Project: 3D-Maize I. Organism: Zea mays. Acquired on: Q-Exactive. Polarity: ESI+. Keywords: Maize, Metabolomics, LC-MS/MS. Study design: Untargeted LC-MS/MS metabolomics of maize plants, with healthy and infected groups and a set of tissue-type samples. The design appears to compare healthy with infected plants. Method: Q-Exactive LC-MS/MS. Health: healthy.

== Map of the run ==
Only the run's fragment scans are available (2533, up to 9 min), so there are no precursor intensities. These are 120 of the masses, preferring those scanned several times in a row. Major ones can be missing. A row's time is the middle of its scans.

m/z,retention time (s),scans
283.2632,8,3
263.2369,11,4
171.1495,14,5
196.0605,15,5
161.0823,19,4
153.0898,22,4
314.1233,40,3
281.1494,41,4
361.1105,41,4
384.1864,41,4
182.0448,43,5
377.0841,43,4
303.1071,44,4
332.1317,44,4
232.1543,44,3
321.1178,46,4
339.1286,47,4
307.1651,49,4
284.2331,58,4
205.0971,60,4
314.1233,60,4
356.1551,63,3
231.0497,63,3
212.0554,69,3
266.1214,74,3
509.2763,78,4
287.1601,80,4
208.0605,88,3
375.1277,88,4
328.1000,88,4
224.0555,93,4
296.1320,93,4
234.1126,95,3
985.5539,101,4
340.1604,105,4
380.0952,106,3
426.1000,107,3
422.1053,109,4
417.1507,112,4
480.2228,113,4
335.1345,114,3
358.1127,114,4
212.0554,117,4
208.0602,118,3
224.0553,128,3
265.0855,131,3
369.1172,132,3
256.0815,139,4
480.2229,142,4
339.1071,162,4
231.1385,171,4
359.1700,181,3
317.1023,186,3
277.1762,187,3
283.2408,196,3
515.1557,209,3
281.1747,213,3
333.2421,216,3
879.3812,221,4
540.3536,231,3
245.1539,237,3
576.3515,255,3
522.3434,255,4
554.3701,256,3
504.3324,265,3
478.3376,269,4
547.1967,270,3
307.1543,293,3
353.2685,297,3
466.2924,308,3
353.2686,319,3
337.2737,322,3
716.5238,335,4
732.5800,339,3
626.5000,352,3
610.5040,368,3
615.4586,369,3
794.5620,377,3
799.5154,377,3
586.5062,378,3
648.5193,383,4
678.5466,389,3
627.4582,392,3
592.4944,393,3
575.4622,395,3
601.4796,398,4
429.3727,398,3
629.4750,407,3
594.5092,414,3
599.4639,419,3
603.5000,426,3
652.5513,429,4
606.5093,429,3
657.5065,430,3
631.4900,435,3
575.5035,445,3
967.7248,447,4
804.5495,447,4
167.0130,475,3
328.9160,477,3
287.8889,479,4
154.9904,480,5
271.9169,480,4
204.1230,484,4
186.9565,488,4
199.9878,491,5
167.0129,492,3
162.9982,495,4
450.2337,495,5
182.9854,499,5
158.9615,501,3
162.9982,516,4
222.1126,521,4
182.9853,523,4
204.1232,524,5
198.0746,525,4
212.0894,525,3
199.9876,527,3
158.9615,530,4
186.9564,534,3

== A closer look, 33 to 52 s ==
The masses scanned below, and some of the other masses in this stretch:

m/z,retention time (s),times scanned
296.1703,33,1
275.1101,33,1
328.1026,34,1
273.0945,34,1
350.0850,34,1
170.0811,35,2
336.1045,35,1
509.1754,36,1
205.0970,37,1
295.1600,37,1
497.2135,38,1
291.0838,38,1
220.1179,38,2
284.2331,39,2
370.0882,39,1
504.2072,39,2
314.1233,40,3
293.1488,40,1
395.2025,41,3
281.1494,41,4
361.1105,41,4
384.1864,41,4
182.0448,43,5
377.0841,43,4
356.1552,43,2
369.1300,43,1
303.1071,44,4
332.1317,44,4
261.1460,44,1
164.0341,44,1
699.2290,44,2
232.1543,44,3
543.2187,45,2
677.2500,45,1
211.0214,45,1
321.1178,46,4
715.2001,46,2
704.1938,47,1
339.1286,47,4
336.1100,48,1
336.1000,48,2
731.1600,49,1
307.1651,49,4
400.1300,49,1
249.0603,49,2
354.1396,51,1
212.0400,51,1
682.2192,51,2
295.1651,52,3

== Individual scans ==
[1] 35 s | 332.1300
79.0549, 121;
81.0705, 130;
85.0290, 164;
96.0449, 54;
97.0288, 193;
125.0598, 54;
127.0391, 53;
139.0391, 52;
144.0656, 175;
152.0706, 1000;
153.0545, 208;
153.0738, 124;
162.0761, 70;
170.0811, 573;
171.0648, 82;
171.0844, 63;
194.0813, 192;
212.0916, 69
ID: Low-mass fragments fit 144.0656 C6H10NO3+, 97.0288 C5H5O2+, 96.0449 C5H6NO+, 85.0290 C4H5O2+, 81.0705 C6H9+, 79.0549 C6H7+. Ranked ion formulas (unconfirmed): C12H23NNaO8+ 0.13. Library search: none.

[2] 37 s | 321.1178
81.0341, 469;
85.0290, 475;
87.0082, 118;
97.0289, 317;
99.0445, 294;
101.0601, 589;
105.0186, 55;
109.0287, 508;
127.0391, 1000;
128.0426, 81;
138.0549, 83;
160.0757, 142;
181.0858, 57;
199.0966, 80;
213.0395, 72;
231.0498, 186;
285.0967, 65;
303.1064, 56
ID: C13H21O9+; most likely C13H20O9 as [M+H]+. No structure assigned.
Assigned peaks: 81.0341: C5H5O+; 85.0290: C4H5O2+; 87.0082: C3H3O3+; 97.0289: C5H5O2+; 99.0445: C5H7O2+; 101.0601: C5H9O2+; 105.0186: C3H5O4+; 109.0287: C6H5O2+; 127.0391: C6H7O3+; 181.0858: C10H13O3+; 199.0966: C10H15O4+; 231.0498: C9H11O7+; 285.0967: C13H17O7+

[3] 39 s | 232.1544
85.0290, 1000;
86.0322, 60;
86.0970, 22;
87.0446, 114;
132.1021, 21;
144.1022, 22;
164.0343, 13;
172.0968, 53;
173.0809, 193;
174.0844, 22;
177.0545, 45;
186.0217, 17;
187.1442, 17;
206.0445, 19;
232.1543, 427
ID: C11H21NO4, seen as [M+H]+: CAR 4:0.
Assigned peaks: 85.0290: C4H5O2+; 144.1022: C7H14NO2+; 173.0809: C8H13O4+; 232.1543: precursor

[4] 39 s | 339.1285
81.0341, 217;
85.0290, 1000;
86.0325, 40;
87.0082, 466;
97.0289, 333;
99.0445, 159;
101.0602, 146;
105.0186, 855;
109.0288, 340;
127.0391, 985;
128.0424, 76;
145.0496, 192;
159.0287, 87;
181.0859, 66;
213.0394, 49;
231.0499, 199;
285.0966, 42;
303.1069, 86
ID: C13H23O10+; most likely C13H22O10 as [M+H]+. No structure assigned.
Assigned peaks: 81.0341: C5H5O+; 85.0290: C4H5O2+; 87.0082: C3H3O3+; 97.0289: C5H5O2+; 99.0445: C5H7O2+; 101.0602: C5H9O2+; 105.0186: C3H5O4+; 109.0288: C6H5O2+; 127.0391: C6H7O3+; 145.0496: C6H9O4+; 159.0287: C6H7O5+; 181.0859: C10H13O3+; 285.0966: C13H17O7+; 303.1069: C13H19O8+

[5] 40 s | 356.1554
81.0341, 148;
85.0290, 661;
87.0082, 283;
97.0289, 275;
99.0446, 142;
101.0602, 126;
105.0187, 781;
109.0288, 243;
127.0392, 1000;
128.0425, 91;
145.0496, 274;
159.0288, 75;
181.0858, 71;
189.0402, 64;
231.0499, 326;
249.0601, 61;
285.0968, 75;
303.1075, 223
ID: Comes out with scan 4, and the two masses fit one molecule, C13H22O10, as [M+H]+ there and [M+NH4]+ here. That would make the ion C13H26NO10+.
Assigned peaks: 81.0341: C5H5O+; 85.0290: C4H5O2+; 87.0082: C3H3O3+; 97.0289: C5H5O2+; 99.0446: C5H7O2+; 101.0602: C5H9O2+; 105.0187: C3H5O4+; 109.0288: C6H5O2+; 127.0392: C6H7O3+; 145.0496: C6H9O4+; 159.0288: C6H7O5+; 181.0858: C10H13O3+; 189.0402: C7H9O6+; 285.0968: C13H17O7+; 303.1075: C13H19O8+

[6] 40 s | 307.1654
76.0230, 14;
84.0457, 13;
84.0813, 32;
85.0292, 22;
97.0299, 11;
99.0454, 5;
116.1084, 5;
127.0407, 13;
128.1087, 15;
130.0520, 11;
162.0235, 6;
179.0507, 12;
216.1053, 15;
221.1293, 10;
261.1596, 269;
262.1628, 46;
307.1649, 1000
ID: C16H23N2O4+; most likely C16H22N2O4 as [M+H]+. No structure assigned. This scan alone may not settle the call.
Assigned peaks: 84.0813: C5H10N+; 85.0292: C4H5O2+; 261.1596: C15H21N2O2+; 307.1649: precursor

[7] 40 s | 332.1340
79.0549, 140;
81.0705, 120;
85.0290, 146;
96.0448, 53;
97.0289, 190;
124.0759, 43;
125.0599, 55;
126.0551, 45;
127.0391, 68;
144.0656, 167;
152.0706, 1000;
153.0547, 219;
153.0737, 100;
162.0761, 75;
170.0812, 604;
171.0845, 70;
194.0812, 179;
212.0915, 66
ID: Composition C14H22NO8+; not identified further.
Assigned peaks: 79.0549: C6H7+; 81.0705: C6H9+; 85.0290: C4H5O2+; 96.0448: C5H6NO+; 97.0289: C5H5O2+; 124.0759: C7H10NO+; 125.0599: C7H9O2+; 126.0551: C6H8NO2+; 127.0391: C6H7O3+; 144.0656: C6H10NO3+; 152.0706: C8H10NO2+; 153.0547: C8H9O3+; 162.0761: C6H12NO4+; 170.0812: C8H12NO3+; 194.0812: C10H12NO3+; 212.0915: C10H14NO4+

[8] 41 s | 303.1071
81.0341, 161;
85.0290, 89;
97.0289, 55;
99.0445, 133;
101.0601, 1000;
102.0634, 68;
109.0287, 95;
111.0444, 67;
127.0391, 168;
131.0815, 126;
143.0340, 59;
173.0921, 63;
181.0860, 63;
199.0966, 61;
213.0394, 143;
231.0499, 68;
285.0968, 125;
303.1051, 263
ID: Elutes with scan 2, and the two masses fit one molecule, C13H20O9, as [M+H]+ there and [M+H-H2O]+ here. That would make the ion C13H19O8+.
Assigned peaks: 81.0341: C5H5O+; 85.0290: C4H5O2+; 97.0289: C5H5O2+; 99.0445: C5H7O2+; 101.0601: C5H9O2+; 109.0287: C6H5O2+; 111.0444: C6H7O2+; 127.0391: C6H7O3+; 143.0340: C6H7O4+; 181.0860: C10H13O3+; 199.0966: C10H15O4+; 213.0394: C9H9O6+; 231.0499: C9H11O7+; 285.0968: C13H17O7+; 303.1051: precursor

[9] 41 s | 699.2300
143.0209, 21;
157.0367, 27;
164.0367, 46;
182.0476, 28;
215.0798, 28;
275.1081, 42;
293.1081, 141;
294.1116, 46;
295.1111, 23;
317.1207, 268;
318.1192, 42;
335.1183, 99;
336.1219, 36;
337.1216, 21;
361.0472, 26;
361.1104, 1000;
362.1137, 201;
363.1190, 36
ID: C26H44NaO20+; most likely C13H22O10 as [2M+Na]+. No structure assigned. Another ion of the same compound would help confirm this.
Assigned peaks: 275.1081: C19H15O2+; 317.1207: C12H22NaO8+; 335.1183: C10H23O12+; 361.1104: C13H22NaO10+

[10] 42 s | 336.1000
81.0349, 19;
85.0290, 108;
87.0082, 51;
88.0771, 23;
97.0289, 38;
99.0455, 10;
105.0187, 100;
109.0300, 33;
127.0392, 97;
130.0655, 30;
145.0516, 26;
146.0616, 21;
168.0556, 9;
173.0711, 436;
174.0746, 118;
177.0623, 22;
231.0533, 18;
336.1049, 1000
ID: Low-mass fragments fit 130.0655 C9H8N+, 105.0187 C3H5O4+, 97.0289 C5H5O2+, 87.0082 C3H3O3+, 85.0290 C4H5O2+. No formula scored well. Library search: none.

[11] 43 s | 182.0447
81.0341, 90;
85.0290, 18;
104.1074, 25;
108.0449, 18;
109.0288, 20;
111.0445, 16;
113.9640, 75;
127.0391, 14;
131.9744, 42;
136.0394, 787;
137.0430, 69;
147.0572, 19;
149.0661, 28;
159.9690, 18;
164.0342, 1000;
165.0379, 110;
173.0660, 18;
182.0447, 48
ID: C8H7NO4, [M+H]+: DIBOA or an isomer (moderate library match). c1cccc2c1OC(O)C(=O)N2O.
Assigned peaks: 108.0449: C6H6NO+; 136.0394: C7H6NO2+; 164.0342: C8H6NO3+; 182.0447: precursor

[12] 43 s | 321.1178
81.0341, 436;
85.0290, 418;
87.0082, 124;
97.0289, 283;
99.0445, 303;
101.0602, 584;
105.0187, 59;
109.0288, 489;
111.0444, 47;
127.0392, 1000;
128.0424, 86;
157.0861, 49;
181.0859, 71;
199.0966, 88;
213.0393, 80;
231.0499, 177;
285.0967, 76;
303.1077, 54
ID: Comes out with scan 4, and the two masses fit one molecule, C13H22O10, as [M+H]+ there and [M+H-H2O]+ here. That would make the ion C13H21O9+.
Assigned peaks: 81.0341: C5H5O+; 85.0290: C4H5O2+; 87.0082: C3H3O3+; 97.0289: C5H5O2+; 99.0445: C5H7O2+; 101.0602: C5H9O2+; 105.0187: C3H5O4+; 109.0288: C6H5O2+; 111.0444: C6H7O2+; 127.0392: C6H7O3+; 157.0861: C8H13O3+; 181.0859: C10H13O3+; 199.0966: C10H15O4+; 231.0499: C9H11O7+; 285.0967: C13H17O7+; 303.1077: C13H19O8+

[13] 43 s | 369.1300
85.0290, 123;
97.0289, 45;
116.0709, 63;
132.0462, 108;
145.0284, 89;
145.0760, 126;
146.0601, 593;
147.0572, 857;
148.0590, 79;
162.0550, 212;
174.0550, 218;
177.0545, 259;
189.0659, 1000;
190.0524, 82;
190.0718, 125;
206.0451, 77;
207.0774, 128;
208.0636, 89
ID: C16H21N2O8+; most likely C16H20N2O8 as [M+H]+. No structure assigned.
Assigned peaks: 85.0290: C4H5O2+; 97.0289: C5H5O2+; 116.0709: C5H10NO2+; 145.0284: C9H5O2+; 145.0760: C9H9N2+; 146.0601: C9H8NO+; 162.0550: C9H8NO2+; 174.0550: C10H8NO2+; 177.0545: C10H9O3+; 189.0659: C10H9N2O2+; 206.0451: C10H8NO4+; 207.0774: C10H11N2O3+

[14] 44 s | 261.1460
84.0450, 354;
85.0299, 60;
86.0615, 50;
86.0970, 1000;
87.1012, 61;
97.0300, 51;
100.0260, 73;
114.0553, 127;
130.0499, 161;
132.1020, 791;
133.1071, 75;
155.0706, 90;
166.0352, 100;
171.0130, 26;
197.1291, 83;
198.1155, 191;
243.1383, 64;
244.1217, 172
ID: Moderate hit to gamma-Glutamylleucine, CC(C)CC(NC(=O)CCC(N)C(=O)O)C(=O)O; C11H20N2O5 as [M+H]+. The formula is firmer than the structure.
Assigned peaks: 84.0450: C4H6NO+; 86.0970: C5H12N+; 130.0499: C5H8NO3+; 132.1020: C6H14NO2+

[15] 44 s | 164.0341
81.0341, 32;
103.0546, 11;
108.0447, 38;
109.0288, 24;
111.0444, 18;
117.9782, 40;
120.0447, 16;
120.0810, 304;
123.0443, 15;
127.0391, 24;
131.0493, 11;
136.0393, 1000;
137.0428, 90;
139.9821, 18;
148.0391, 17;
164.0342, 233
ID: Comes out with scan 11, and the two masses fit one molecule, C8H7NO4, as [M+H]+ there and [M+H-H2O]+ here. That would make the ion C8H6NO3+.
Assigned peaks: 136.0393: C7H6NO2+; 164.0342: precursor
Possible structures for C8H5NO3 [M+H]+ (probability): 6-hydroxy-1,3-benzoxazole-2-carbaldehyde, O=Cc1nc2ccc(O)cc2o1 0.24; 5-hydroxy-1,3-benzoxazole-2-carbaldehyde, O=Cc1nc2cc(O)ccc2o1 0.12; not listed 0.64

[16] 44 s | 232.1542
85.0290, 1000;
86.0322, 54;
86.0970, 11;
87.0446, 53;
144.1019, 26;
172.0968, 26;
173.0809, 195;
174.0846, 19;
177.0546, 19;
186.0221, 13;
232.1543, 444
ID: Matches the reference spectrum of CAR 4:0: C11H21NO4, ion [M+H]+.
Assigned peaks: 85.0290: C4H5O2+; 144.1019: C7H14NO2+; 173.0809: C8H13O4+; 232.1543: precursor

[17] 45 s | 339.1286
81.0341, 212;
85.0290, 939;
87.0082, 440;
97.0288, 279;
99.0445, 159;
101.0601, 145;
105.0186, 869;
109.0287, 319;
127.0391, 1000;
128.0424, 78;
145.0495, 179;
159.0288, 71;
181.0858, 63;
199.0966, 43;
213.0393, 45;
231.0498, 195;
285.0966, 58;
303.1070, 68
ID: C13H23O10+; most likely C13H22O10 as [M+H]+. No structure assigned.
Assigned peaks: 81.0341: C5H5O+; 85.0290: C4H5O2+; 87.0082: C3H3O3+; 97.0288: C5H5O2+; 99.0445: C5H7O2+; 101.0601: C5H9O2+; 105.0186: C3H5O4+; 109.0287: C6H5O2+; 127.0391: C6H7O3+; 145.0495: C6H9O4+; 159.0288: C6H7O5+; 181.0858: C10H13O3+; 199.0966: C10H15O4+; 285.0966: C13H17O7+; 303.1070: C13H19O8+

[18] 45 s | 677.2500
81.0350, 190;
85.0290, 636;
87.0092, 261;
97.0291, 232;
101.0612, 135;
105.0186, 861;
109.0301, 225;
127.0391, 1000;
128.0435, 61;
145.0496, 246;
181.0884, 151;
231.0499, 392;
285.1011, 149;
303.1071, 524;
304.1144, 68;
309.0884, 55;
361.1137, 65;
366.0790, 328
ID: Elutes with scan 4, and the two masses fit one molecule, C13H22O10, as [M+H]+ there and [2M+H]+ here. The ion is then C26H45O20+.
Assigned peaks: 85.0290: C4H5O2+; 97.0291: C5H5O2+; 105.0186: C3H5O4+; 127.0391: C6H7O3+; 145.0496: C6H9O4+; 231.0499: C9H11O7+; 303.1071: C13H19O8+; 361.1137: C15H21O10+; 366.0790: C13H18O12+•

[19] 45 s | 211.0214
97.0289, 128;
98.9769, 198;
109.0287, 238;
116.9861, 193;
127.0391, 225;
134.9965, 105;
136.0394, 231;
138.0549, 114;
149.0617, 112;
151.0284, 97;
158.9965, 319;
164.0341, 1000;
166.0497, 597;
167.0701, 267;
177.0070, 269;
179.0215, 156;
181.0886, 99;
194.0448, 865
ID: Composition C7H8NaO6+; not identified further. Another ion of the same compound would help confirm this. Some main peaks are unassigned, so the spectrum may be mixed.

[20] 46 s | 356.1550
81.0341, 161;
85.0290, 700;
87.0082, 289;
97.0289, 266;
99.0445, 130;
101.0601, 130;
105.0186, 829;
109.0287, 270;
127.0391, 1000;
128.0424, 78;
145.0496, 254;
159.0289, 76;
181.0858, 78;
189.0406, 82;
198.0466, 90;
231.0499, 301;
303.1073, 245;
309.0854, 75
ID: Appears at about the same time as scan 4, and the two masses fit one molecule, C13H22O10, as [M+H]+ there and [M+NH4]+ here. So this ion is probably C13H26NO10+.
Assigned peaks: 81.0341: C5H5O+; 85.0290: C4H5O2+; 87.0082: C3H3O3+; 97.0289: C5H5O2+; 99.0445: C5H7O2+; 101.0601: C5H9O2+; 105.0186: C3H5O4+; 109.0287: C6H5O2+; 127.0391: C6H7O3+; 145.0496: C6H9O4+; 159.0289: C6H7O5+; 181.0858: C10H13O3+; 189.0406: C7H9O6+; 303.1073: C13H19O8+

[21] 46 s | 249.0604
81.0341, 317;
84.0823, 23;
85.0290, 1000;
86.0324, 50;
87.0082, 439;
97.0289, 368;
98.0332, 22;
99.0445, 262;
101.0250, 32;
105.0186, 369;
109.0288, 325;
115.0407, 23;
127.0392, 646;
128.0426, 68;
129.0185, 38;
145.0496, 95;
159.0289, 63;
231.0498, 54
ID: Composition C9H13O8+; not identified further.
Assigned peaks: 81.0341: C5H5O+; 85.0290: C4H5O2+; 87.0082: C3H3O3+; 97.0289: C5H5O2+; 99.0445: C5H7O2+; 105.0186: C3H5O4+; 109.0288: C6H5O2+; 127.0392: C6H7O3+; 145.0496: C6H9O4+; 159.0289: C6H7O5+; 231.0498: C9H11O7+
Possible structures (probability): O=C(O)CC(=O)OCC1OC(O)C(O)C(O)C1O as [M+H-H2O]+ 0.21; O=C1CC(=O)OC2C(O)C(O)OC(CO1)C2O as [M+H]+ 0.03; not listed 0.76

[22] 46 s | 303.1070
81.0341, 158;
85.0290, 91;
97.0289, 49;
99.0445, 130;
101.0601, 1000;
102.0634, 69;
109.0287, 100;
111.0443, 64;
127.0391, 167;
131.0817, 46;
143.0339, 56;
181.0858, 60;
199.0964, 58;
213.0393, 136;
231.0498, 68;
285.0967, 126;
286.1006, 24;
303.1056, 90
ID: Elutes with scan 2, and the two masses fit one molecule, C13H20O9, as [M+H]+ there and [M+H-H2O]+ here. The ion is then C13H19O8+.
Assigned peaks: 81.0341: C5H5O+; 85.0290: C4H5O2+; 97.0289: C5H5O2+; 99.0445: C5H7O2+; 101.0601: C5H9O2+; 109.0287: C6H5O2+; 111.0443: C6H7O2+; 127.0391: C6H7O3+; 143.0339: C6H7O4+; 181.0858: C10H13O3+; 199.0964: C10H15O4+; 213.0393: C9H9O6+; 231.0498: C9H11O7+; 285.0967: C13H17O7+; 303.1056: precursor

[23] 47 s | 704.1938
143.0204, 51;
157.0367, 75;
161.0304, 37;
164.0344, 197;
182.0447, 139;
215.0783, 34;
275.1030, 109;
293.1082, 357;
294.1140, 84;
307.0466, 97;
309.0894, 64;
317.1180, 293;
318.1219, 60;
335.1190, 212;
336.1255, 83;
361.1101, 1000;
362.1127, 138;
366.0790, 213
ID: Ranked ion formulas (unconfirmed): C31H34N3O16+ 0.17. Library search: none.

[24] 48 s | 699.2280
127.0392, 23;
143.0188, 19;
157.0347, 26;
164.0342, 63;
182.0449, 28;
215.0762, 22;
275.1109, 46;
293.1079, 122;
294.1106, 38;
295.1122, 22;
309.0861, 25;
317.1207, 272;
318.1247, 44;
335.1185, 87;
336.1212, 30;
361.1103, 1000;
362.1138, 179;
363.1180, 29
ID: C26H44NaO20+; most likely C13H22O10 as [2M+Na]+. No structure assigned. Another ion of the same compound would help confirm this.
Assigned peaks: 275.1109: C10H20NaO7+; 317.1207: C12H22NaO8+; 335.1185: C10H23O12+; 361.1103: C13H22NaO10+

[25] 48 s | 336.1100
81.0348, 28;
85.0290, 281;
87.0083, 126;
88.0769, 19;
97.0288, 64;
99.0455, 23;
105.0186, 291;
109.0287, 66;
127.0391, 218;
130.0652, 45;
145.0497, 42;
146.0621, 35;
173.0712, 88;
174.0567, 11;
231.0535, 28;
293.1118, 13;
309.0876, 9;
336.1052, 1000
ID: Low-mass fragments fit 130.0652 C9H8N+, 109.0287 C6H5O2+, 105.0186 C3H5O4+, 97.0288 C5H5O2+, 87.0083 C3H3O3+, 85.0290 C4H5O2+. No formula scored well. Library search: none.

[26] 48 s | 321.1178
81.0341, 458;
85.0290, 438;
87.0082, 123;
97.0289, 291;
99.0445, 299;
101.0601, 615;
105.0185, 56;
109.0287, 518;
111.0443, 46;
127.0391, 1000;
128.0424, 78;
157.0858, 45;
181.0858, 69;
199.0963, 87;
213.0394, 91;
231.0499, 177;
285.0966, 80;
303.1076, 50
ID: Elutes with scan 4, and together they fit one molecule, C13H22O10, as [M+H]+ there and [M+H-H2O]+ here. That would make the ion C13H21O9+.
Assigned peaks: 81.0341: C5H5O+; 85.0290: C4H5O2+; 87.0082: C3H3O3+; 97.0289: C5H5O2+; 99.0445: C5H7O2+; 101.0601: C5H9O2+; 105.0185: C3H5O4+; 109.0287: C6H5O2+; 111.0443: C6H7O2+; 127.0391: C6H7O3+; 157.0858: C8H13O3+; 181.0858: C10H13O3+; 199.0963: C10H15O4+; 231.0499: C9H11O7+; 285.0966: C13H17O7+; 303.1076: C13H19O8+

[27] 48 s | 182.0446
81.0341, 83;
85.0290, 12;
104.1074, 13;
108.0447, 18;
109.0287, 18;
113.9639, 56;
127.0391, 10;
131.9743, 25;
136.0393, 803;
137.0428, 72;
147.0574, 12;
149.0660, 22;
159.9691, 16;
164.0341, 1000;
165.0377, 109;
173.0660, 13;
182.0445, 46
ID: Composition C8H8NO4+; not identified further.
Assigned peaks: 81.0341: C5H5O+; 136.0393: C7H6NO2+; 164.0341: C8H6NO3+; 182.0445: precursor

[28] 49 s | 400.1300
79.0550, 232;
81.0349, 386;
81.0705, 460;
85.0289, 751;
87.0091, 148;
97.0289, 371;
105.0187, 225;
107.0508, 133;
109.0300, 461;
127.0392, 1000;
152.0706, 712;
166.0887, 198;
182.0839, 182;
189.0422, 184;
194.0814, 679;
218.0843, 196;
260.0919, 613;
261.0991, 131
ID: Low-mass fragments fit 105.0187 C3H5O4+, 97.0289 C5H5O2+, 85.0289 C4H5O2+, 81.0705 C6H9+, 79.0550 C6H7+. No formula scored well. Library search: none.

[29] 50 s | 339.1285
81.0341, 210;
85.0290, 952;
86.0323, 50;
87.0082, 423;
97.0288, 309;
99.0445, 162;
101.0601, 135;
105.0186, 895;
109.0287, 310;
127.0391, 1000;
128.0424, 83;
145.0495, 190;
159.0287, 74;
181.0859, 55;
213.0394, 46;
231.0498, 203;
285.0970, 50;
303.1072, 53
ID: C13H23O10+; most likely C13H22O10 as [M+H]+. No structure assigned.
Assigned peaks: 81.0341: C5H5O+; 85.0290: C4H5O2+; 87.0082: C3H3O3+; 97.0288: C5H5O2+; 99.0445: C5H7O2+; 101.0601: C5H9O2+; 105.0186: C3H5O4+; 109.0287: C6H5O2+; 127.0391: C6H7O3+; 145.0495: C6H9O4+; 159.0287: C6H7O5+; 181.0859: C10H13O3+; 285.0970: C13H17O7+; 303.1072: C13H19O8+

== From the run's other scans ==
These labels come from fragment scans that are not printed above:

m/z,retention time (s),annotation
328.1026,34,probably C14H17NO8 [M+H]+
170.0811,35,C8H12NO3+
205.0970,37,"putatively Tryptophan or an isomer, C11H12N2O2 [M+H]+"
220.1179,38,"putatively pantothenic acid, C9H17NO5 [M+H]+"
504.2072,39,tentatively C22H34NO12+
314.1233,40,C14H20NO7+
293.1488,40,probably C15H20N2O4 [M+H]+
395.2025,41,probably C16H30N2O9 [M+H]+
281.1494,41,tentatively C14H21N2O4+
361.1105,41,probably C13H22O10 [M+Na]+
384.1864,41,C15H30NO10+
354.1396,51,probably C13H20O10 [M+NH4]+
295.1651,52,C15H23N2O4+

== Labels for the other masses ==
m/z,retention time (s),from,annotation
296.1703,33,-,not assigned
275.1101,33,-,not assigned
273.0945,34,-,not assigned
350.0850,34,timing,probably [M+Na]+ of the molecule that gives 328.1026 (C14H17NO8)
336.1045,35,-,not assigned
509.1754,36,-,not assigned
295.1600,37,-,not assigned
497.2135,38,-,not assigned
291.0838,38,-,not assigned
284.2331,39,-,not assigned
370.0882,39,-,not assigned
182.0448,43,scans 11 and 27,"tentatively DIBOA or an isomer, C8H7NO4 [M+H]+"
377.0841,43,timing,probably [M+K]+ of the molecule that gives 339.1286 (C13H22O10)
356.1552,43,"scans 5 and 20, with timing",probably [M+NH4]+ of the molecule that gives 339.1286 (C13H22O10)
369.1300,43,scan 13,probably C16H20N2O8 [M+H]+
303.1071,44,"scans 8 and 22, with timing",probably [M+H-2H2O]+ of the molecule that gives 339.1286 (C13H22O10)
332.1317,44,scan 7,C14H22NO8+
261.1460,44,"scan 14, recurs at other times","tentatively gamma-Glutamylleucine or an isomer, C11H20N2O5 [M+H]+ (perhaps background, or a peak's tail)"
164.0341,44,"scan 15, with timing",probably [M+H-H2O]+ of the molecule that gives 182.0448 (tentatively DIBOA or an isomer)
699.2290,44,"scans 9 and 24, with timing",probably [2M+Na]+ of the molecule that gives 361.1105 (C13H22O10)
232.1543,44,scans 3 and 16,"putatively CAR 4:0, C11H21NO4 [M+H]+"
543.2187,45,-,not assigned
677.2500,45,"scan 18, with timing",probably [2M+H]+ of the molecule that gives 339.1286 (C13H22O10)
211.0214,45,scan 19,probably C7H8NaO6+ (the spectrum may be mixed)
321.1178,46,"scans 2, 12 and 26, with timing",probably [M+H-H2O]+ of the molecule that gives 339.1286 (C13H22O10)
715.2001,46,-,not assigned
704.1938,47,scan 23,not assigned
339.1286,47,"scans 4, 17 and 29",probably C13H22O10 [M+H]+
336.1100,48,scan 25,not assigned
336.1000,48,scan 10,not assigned
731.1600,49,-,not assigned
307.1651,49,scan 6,probably C16H22N2O4 [M+H]+
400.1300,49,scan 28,not assigned
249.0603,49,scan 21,C9H13O8+
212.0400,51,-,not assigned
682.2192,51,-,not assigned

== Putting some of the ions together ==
- At 34 s, 2 masses probably come from one molecule, C14H17NO8: 328.1026 [M+H]+ and 350.0850 [M+Na]+.
- At 41 s, 2 masses probably come from one molecule, C13H22O10: 361.1105 [M+Na]+ and 699.2290 [2M+Na]+.
- At 43 s, 2 masses probably come from one molecule, tentatively DIBOA or an isomer (C8H7NO4): 182.0448 [M+H]+ and 164.0341 [M+H-H2O]+.
- At 47 s, 6 masses probably come from one molecule, C13H22O10: 339.1286 [M+H]+, 356.1552 [M+NH4]+, 377.0841 [M+K]+, 321.1178 [M+H-H2O]+, 303.1071 [M+H-2H2O]+ and 677.2500 [2M+H]+.